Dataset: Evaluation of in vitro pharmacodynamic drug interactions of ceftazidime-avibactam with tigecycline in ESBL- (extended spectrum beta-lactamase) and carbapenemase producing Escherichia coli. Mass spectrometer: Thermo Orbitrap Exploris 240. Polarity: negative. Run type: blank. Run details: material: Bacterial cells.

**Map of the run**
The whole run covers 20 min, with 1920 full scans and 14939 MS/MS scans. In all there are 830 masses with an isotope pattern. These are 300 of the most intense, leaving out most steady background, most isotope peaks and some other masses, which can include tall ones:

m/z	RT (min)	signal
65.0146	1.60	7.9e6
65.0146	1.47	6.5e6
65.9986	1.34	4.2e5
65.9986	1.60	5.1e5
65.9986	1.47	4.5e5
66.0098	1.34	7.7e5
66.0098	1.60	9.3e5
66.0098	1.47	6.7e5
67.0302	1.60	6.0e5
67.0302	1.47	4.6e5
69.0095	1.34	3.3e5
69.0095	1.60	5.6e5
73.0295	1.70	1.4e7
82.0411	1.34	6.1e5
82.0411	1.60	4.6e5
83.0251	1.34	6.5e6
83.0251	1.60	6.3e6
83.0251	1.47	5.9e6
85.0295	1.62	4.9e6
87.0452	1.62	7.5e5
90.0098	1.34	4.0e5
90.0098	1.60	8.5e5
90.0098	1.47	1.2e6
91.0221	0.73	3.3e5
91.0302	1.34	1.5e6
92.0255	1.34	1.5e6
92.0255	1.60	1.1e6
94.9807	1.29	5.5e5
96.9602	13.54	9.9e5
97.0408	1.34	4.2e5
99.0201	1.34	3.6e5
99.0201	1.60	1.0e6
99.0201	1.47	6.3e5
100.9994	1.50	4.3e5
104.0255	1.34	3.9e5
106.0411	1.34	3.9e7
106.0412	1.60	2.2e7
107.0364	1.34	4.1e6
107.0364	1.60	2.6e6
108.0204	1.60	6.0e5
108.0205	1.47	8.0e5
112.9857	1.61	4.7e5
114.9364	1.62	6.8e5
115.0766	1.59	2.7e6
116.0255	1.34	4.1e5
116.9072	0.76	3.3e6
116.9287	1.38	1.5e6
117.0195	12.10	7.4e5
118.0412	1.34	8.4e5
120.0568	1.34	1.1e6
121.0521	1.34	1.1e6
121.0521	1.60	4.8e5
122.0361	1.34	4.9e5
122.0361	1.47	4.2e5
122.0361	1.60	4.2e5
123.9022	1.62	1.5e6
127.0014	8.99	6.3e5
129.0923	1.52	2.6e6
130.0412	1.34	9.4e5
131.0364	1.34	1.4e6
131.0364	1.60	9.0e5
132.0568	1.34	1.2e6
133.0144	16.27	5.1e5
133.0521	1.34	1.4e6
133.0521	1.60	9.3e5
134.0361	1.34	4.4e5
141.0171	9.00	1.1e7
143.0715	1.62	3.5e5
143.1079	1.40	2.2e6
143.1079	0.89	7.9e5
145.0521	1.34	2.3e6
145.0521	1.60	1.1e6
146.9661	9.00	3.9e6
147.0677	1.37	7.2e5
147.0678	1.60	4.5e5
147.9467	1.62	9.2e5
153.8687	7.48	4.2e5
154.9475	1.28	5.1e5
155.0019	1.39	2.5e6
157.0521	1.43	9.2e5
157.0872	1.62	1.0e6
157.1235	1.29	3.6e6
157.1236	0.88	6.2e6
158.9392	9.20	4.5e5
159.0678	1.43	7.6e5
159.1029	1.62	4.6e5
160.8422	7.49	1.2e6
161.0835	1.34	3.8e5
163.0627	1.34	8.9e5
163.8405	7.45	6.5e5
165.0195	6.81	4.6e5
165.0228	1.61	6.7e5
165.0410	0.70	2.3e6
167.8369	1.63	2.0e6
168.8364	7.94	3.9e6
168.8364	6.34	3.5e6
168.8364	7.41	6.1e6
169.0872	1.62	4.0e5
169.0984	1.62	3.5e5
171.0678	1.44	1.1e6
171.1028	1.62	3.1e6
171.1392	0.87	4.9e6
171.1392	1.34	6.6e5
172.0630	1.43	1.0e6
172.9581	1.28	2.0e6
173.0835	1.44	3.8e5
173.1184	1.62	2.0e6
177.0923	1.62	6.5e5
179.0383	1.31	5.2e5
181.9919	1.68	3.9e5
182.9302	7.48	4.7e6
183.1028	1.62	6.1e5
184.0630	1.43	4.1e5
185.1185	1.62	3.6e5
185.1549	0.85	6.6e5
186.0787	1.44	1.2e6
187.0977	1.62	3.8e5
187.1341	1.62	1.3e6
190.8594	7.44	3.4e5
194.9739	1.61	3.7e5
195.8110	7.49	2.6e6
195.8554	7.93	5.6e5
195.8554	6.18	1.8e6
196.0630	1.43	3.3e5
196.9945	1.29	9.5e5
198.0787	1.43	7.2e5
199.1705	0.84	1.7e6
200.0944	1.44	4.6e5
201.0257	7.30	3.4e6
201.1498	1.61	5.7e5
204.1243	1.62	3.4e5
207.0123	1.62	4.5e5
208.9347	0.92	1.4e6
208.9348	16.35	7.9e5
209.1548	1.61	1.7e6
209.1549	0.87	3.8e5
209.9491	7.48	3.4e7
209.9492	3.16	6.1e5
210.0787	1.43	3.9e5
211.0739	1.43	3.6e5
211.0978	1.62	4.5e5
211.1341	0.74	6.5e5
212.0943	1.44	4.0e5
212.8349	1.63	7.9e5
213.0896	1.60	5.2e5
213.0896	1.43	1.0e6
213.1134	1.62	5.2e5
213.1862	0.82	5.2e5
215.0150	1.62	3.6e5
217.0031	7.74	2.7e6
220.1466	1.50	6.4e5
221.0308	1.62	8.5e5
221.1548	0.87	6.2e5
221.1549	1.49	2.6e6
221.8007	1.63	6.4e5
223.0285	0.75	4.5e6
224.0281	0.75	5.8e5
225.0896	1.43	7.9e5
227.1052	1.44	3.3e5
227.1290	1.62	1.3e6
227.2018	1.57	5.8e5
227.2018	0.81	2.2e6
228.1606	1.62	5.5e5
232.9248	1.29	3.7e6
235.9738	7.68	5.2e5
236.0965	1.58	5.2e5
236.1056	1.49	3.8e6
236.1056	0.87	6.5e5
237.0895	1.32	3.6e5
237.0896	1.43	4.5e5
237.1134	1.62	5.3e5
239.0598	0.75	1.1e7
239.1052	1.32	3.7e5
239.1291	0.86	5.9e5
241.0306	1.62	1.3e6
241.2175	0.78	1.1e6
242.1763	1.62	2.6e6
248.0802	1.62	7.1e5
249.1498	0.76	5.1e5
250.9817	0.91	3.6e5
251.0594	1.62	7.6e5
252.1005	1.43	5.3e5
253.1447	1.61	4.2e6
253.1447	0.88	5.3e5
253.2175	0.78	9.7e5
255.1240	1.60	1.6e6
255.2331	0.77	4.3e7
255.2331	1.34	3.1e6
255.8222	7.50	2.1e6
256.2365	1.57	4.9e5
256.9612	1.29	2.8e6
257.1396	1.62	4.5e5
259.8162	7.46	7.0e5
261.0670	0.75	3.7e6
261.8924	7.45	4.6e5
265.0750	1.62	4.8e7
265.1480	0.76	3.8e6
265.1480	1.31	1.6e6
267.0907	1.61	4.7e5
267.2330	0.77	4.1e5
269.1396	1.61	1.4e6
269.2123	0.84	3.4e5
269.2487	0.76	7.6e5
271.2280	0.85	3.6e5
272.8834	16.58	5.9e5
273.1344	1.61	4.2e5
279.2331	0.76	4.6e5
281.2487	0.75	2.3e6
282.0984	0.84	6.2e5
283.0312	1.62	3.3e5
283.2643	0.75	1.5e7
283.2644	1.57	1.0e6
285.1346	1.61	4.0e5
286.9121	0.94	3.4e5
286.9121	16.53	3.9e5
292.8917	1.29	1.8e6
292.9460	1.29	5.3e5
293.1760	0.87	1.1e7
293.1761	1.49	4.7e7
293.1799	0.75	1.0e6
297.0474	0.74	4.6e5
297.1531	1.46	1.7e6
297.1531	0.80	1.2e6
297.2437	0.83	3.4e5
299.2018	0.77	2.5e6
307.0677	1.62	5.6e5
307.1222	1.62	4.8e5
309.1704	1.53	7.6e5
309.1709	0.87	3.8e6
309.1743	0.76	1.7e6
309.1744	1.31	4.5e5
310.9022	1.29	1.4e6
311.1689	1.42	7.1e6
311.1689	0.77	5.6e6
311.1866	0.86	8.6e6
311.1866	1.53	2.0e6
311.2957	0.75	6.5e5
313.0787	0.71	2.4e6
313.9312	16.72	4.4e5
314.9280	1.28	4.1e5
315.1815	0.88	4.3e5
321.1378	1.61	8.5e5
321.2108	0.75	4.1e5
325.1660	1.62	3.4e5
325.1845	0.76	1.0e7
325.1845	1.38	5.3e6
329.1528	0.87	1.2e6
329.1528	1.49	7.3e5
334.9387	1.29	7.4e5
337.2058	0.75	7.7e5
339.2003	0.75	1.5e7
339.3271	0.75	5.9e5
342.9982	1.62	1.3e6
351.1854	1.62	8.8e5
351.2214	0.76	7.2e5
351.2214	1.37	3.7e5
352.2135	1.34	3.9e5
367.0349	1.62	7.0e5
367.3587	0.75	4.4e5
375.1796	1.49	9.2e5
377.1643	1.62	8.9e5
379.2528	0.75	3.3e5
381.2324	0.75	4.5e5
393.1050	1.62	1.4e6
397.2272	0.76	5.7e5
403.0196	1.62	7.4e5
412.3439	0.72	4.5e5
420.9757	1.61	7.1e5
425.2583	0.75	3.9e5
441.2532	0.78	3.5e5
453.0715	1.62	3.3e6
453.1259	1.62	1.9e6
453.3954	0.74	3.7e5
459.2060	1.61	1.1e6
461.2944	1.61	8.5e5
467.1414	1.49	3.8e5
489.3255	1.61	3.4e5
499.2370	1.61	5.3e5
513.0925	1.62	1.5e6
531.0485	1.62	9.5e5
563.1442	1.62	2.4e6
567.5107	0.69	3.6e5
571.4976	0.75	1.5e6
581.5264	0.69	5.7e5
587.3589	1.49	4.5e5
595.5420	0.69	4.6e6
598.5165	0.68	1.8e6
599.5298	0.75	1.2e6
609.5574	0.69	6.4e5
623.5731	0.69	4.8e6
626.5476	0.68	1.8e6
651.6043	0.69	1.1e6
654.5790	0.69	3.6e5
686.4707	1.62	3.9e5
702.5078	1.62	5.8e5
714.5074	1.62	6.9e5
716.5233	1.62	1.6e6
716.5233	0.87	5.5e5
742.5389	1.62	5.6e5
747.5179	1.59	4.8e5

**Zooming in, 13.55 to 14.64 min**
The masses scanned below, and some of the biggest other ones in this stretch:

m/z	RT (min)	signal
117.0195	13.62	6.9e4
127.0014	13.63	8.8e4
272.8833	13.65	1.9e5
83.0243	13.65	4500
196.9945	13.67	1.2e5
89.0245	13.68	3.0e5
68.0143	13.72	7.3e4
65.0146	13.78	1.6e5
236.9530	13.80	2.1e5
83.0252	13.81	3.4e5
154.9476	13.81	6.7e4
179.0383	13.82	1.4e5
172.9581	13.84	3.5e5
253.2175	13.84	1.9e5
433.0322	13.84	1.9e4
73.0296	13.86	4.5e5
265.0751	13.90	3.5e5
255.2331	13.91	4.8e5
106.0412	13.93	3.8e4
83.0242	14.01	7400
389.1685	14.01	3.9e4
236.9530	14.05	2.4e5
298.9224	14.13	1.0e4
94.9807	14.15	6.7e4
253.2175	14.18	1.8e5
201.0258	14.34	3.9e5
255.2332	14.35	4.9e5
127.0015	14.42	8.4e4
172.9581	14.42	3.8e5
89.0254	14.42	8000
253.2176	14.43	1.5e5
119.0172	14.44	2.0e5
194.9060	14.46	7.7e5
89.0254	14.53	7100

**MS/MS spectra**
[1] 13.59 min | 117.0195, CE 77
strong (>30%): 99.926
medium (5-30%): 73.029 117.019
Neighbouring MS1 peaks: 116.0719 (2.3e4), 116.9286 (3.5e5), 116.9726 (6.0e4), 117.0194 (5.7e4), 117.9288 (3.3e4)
The ion is C4H5O4-. The spectrum may be mixed.

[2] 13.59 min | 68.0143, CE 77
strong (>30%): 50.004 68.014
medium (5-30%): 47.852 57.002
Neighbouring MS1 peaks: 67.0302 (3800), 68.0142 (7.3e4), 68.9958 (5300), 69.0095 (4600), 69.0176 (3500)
Ion formula probably C3H2NO-.
Fragment ions:
  50.004 C3N- loss of H2O
  68.014 C3H2NO- (precursor)

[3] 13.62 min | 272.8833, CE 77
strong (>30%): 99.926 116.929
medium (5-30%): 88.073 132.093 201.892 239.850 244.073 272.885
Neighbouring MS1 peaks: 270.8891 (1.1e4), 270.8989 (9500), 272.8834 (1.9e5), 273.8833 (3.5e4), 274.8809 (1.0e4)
Likely inorganic or metal-containing ion.

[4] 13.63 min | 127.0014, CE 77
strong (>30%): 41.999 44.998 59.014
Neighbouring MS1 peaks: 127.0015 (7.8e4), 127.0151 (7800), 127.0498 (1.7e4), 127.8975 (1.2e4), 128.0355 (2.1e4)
Probably not a sample metabolite as such: salt cluster ion, C3H4O4Na-.

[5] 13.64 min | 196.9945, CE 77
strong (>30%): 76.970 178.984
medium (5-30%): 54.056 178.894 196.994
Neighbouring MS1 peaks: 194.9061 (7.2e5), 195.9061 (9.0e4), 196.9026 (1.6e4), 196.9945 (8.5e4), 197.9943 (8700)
Likely inorganic or metal-containing ion. This scan alone may not settle the call.

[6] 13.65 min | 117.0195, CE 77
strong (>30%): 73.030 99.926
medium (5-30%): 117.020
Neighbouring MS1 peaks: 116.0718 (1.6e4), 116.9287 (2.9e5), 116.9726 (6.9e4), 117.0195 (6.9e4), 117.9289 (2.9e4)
The ion is C4H5O4-. The spectrum may be mixed.

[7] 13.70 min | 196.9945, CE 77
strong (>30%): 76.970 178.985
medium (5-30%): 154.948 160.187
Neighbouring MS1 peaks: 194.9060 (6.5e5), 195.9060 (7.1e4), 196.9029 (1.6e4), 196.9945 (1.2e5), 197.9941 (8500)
Likely inorganic or metal-containing ion. This scan alone may not settle the call.

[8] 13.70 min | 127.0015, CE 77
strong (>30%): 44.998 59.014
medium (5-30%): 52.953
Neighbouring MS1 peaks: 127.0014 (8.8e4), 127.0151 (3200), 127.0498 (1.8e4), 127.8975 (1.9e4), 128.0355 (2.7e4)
Probably not a sample metabolite as such: salt cluster ion, C3H4O4Na-. This scan alone may not settle the call.

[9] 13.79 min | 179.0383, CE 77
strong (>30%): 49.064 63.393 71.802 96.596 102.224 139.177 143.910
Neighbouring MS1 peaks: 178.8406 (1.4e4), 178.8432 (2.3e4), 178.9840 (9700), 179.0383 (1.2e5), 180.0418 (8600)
Ion formula probably C6H11O4S-. This scan alone may not settle the call. Some main peaks are unassigned, so the spectrum may be mixed.

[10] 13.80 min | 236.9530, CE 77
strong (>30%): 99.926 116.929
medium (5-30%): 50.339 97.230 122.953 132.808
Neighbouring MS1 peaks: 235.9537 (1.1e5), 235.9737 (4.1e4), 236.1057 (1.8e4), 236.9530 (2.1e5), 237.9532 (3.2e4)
Likely inorganic or metal-containing ion. This scan alone may not settle the call.

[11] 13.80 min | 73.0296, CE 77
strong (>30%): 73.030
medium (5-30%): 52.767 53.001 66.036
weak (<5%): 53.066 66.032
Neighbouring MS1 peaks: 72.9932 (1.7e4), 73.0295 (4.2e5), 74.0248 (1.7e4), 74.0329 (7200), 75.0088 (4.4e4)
The ion is C3H5O2-. This scan alone may not settle the call.

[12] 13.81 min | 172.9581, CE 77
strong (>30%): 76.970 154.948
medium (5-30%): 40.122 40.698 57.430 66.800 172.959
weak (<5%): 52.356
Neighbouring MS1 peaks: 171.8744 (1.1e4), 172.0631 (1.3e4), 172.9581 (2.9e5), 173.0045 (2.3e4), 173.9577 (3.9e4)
Ion formula probably C2H5O5S2-. This scan alone may not settle the call.
Fragment ions:
  76.970 CHO2S- loss of CH4O3S
  154.948 C2H3O4S2- loss of H2O
  172.959 C2H5O5S2- (precursor)

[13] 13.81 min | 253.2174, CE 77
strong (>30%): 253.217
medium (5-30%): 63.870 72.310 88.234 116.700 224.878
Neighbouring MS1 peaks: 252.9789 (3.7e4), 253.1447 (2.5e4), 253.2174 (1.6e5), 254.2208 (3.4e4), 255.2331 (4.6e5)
The ion is C16H29O2-. This scan alone may not settle the call.

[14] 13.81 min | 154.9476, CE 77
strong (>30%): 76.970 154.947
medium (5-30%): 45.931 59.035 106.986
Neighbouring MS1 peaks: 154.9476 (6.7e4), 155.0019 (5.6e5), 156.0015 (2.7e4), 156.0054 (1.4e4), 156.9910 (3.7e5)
Ion formula probably C2H3O4S2-. The spectrum may be mixed.

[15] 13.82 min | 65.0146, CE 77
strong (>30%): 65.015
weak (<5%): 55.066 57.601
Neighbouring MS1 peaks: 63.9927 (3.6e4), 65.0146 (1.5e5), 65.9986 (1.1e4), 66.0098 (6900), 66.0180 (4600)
The ion is C3HN2-. Another ion of the same compound would help confirm this.

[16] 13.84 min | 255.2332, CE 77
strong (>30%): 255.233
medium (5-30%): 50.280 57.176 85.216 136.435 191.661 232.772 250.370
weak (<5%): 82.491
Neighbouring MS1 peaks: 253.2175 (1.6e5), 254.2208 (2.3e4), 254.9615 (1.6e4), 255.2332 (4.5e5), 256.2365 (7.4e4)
Ion formula probably C16H31O2-. This scan alone may not settle the call.

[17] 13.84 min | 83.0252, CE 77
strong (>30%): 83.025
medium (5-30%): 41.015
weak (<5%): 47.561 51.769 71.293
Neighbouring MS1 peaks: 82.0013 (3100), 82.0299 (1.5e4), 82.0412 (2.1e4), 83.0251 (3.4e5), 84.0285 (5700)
Likely formula C3H4N2O ([M-H]-, ion C3H3N2O-). This scan alone may not settle the call.
Chance of each structure for C3H4N2O [M-H]-:
  1,3-Dihydroimidazol-2-one, O=c1[nH]cc[nH]1 0.26
  Cyanoacetamide, N#CCC(N)=O 0.04
  not listed 0.70

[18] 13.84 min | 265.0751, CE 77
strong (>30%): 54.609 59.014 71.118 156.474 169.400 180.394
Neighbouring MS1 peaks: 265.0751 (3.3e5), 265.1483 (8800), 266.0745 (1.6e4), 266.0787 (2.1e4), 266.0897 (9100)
The ion is C10H17O6S-. This scan alone may not settle the call. Some main peaks are unassigned, so the spectrum may be mixed.

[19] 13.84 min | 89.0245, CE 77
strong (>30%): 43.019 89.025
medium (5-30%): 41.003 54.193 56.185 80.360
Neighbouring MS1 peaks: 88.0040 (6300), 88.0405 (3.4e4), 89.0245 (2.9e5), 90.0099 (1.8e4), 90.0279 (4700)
The ion is C3H5O3-.
Fragment ions:
  41.003 C2HO- loss of CH4O2
  43.019 C2H3O- loss of CH2O2
  89.025 C3H5O3- (precursor)

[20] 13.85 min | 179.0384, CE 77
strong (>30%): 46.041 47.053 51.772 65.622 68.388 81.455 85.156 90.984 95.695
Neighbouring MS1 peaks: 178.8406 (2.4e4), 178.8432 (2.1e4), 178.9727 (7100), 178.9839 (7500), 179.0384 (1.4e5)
Ion formula probably C6H11O4S-. This scan alone may not settle the call. Some main peaks are unassigned, so the spectrum may be mixed.

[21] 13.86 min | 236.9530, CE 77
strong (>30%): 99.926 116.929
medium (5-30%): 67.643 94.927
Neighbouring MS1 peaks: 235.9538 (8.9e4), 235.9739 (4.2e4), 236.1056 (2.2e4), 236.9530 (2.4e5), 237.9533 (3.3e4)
Likely inorganic or metal-containing ion. This scan alone may not settle the call.

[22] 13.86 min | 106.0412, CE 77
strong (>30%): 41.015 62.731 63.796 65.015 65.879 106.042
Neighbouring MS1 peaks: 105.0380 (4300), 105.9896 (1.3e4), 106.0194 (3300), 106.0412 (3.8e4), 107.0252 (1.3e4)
Likely formula C5H5N3 ([M-H]-, ion C5H4N3-).
Fragment ions:
  65.015 C3HN2- loss of C2H3N
  106.042 C5H4N3- (precursor)
Chance of each structure for C5H5N3 [M-H]-:
  5-ethynyl-1H-imidazol-2-amine, C#Cc1cnc(N)[nH]1 0.10
  CC(CC#N)=NC#N (in silico) 0.04
  not listed 0.86

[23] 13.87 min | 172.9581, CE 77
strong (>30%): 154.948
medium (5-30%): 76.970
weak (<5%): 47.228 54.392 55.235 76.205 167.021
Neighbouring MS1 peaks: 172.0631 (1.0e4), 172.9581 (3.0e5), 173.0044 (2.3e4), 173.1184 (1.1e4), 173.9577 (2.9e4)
Ion formula probably C2H5O5S2-.
Fragment ions:
  76.970 CHO2S- loss of CH4O3S
  154.948 C2H3O4S2- loss of H2O

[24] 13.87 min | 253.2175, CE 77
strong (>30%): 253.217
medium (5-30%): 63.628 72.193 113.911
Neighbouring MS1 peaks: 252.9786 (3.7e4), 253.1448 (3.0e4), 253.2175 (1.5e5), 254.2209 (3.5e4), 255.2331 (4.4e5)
The ion is C16H29O2-. This scan alone may not settle the call.

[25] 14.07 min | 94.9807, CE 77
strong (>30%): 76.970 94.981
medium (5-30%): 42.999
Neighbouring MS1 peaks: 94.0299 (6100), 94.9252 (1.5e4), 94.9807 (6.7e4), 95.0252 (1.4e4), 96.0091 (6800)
The ion is CH3O3S-. Another ion of the same compound would help confirm this.
Fragment ions:
  76.970 CHO2S- loss of H2O
  94.981 CH3O3S- (precursor)

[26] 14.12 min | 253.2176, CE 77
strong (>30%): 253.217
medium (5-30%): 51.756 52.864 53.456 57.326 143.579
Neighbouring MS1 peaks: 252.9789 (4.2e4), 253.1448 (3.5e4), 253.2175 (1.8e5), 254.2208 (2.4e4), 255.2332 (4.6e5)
The ion is C16H29O2-. This scan alone may not settle the call.

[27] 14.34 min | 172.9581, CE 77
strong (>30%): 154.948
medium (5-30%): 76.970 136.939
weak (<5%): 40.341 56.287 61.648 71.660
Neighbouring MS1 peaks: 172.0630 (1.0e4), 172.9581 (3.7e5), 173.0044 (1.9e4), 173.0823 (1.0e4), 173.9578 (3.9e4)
The ion is C2H5O5S2-. This scan alone may not settle the call.
Fragment ions:
  76.970 CHO2S- loss of CH4O3S
  154.948 C2H3O4S2- loss of H2O

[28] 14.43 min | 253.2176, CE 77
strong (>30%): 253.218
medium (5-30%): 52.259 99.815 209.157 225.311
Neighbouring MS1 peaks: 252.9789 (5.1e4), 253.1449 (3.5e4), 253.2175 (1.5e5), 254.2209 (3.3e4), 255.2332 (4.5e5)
The ion is C16H29O2-. This scan alone may not settle the call.

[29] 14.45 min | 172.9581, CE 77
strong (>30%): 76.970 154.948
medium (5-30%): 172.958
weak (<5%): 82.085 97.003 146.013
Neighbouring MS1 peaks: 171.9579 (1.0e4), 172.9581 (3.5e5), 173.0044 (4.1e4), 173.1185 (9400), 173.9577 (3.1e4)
The ion is C2H5O5S2-. This scan alone may not settle the call.
Fragment ions:
  76.970 CHO2S- loss of CH4O3S
  154.948 C2H3O4S2- loss of H2O
  172.958 C2H5O5S2- (precursor)

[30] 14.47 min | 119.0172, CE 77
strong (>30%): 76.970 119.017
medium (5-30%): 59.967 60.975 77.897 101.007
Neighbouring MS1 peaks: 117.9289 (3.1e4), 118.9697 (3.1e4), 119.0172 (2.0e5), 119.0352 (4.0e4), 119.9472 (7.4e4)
Ion formula probably C4H7O2S-.
Fragment ions:
  60.975 CHOS- loss of C3H6O
  76.970 CHO2S- loss of C3H6
  101.007 C4H5OS- loss of H2O
  119.017 C4H7O2S- (precursor)

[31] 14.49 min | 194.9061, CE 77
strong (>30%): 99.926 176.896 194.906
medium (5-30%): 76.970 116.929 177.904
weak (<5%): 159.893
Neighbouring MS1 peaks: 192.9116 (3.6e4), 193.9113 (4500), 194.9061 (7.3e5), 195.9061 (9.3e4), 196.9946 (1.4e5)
Likely inorganic or metal-containing ion.

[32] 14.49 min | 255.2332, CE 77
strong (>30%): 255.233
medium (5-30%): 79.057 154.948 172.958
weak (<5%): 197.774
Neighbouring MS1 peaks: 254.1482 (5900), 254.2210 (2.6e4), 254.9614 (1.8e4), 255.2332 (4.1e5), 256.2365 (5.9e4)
The ion is C16H31O2-. This scan alone may not settle the call.

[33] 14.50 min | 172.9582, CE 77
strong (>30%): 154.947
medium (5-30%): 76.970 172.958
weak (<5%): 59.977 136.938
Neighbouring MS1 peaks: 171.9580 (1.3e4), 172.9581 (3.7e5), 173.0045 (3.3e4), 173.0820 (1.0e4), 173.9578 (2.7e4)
The ion is C2H5O5S2-. This scan alone may not settle the call.
Fragment ions:
  76.970 CHO2S- loss of CH4O3S
  136.938 C2HO3S2- loss of 2 H2O
  154.947 C2H3O4S2- loss of H2O
  172.958 C2H5O5S2- (precursor)

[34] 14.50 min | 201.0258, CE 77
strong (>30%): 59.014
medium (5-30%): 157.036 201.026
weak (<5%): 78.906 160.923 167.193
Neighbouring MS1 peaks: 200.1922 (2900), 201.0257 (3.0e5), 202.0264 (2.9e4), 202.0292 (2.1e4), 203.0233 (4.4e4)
Tentative formulas, best first: C5H13O4S2- 0.33.

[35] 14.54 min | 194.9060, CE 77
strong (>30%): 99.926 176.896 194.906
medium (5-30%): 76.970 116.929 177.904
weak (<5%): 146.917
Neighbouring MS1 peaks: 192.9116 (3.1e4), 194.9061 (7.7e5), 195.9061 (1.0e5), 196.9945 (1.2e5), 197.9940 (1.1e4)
Likely inorganic or metal-containing ion.

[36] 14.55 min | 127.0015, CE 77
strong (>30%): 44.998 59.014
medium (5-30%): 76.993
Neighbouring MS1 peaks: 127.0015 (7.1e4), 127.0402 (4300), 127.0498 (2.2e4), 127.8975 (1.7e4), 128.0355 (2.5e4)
Probably not a sample metabolite as such: salt cluster ion, C3H4O4Na-. This scan alone may not settle the call.

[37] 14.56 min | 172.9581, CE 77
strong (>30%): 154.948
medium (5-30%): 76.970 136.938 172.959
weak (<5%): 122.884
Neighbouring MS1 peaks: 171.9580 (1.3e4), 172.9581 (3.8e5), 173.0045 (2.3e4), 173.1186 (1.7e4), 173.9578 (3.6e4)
The ion is C2H5O5S2-. This scan alone may not settle the call.
Fragment ions:
  76.970 CHO2S- loss of CH4O3S
  136.938 C2HO3S2- loss of 2 H2O
  154.948 C2H3O4S2- loss of H2O
  172.959 C2H5O5S2- (precursor)

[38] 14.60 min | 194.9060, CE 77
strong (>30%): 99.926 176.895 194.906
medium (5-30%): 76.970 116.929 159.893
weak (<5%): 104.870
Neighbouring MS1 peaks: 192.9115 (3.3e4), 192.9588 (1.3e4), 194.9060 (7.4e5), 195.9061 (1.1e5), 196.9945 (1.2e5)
Likely inorganic or metal-containing ion.

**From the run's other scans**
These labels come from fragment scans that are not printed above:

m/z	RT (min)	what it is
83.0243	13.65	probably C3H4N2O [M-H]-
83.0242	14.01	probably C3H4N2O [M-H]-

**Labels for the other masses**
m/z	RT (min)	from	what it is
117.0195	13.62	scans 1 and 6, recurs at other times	probably C4H5O4- (the spectrum may be mixed) (perhaps background, or a peak's tail)
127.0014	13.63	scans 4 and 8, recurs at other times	probably a salt cluster ion (perhaps background, or a peak's tail)
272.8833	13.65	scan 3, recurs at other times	probably an inorganic or metal-containing ion (perhaps background, or a peak's tail)
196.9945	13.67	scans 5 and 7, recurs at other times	probably an inorganic or metal-containing ion (perhaps background, or a peak's tail)
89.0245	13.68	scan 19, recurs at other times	C3H5O3- (perhaps background, or a peak's tail)
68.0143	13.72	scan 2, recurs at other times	tentatively C3H2NO- (perhaps background, or a peak's tail)
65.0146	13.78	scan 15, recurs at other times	probably C3HN2- (perhaps background, or a peak's tail)
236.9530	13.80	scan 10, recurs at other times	probably an inorganic or metal-containing ion (perhaps background, or a peak's tail)
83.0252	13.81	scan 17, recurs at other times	probably C3H4N2O [M-H]- (perhaps background, or a peak's tail)
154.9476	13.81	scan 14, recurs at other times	tentatively C2H3O4S2- (the spectrum may be mixed) (perhaps background, or a peak's tail)
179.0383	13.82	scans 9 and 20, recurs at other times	tentatively C6H11O4S- (the spectrum may be mixed) (perhaps background, or a peak's tail)
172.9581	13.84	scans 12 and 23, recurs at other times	tentatively C2H5O5S2- (perhaps background, or a peak's tail)
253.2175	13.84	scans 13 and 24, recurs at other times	probably C16H29O2- (perhaps background, or a peak's tail)
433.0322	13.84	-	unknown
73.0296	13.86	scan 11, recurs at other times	probably C3H5O2- (perhaps background, or a peak's tail)
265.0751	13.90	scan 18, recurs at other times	probably C10H17O6S- (the spectrum may be mixed) (perhaps background, or a peak's tail)
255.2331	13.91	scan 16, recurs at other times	tentatively C16H31O2- (perhaps background, or a peak's tail)
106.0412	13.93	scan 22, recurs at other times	probably C5H5N3 [M-H]- (perhaps background, or a peak's tail)
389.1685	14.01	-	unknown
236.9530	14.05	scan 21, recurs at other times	probably an inorganic or metal-containing ion (perhaps background, or a peak's tail)
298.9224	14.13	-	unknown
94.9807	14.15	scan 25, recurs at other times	probably CH3O3S- (perhaps background, or a peak's tail)
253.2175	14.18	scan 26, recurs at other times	probably C16H29O2- (perhaps background, or a peak's tail)
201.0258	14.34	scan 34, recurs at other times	unknown (perhaps background, or a peak's tail)
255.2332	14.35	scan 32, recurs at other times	probably C16H31O2- (perhaps background, or a peak's tail)
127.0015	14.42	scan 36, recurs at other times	probably a salt cluster ion (perhaps background, or a peak's tail)
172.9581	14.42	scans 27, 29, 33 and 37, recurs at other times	probably C2H5O5S2- (perhaps background, or a peak's tail)
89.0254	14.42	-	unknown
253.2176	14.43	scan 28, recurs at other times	probably C16H29O2- (perhaps background, or a peak's tail)
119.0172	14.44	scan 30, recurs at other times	tentatively C4H7O2S- (perhaps background, or a peak's tail)
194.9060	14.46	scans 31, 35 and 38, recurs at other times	probably an inorganic or metal-containing ion (perhaps background, or a peak's tail)
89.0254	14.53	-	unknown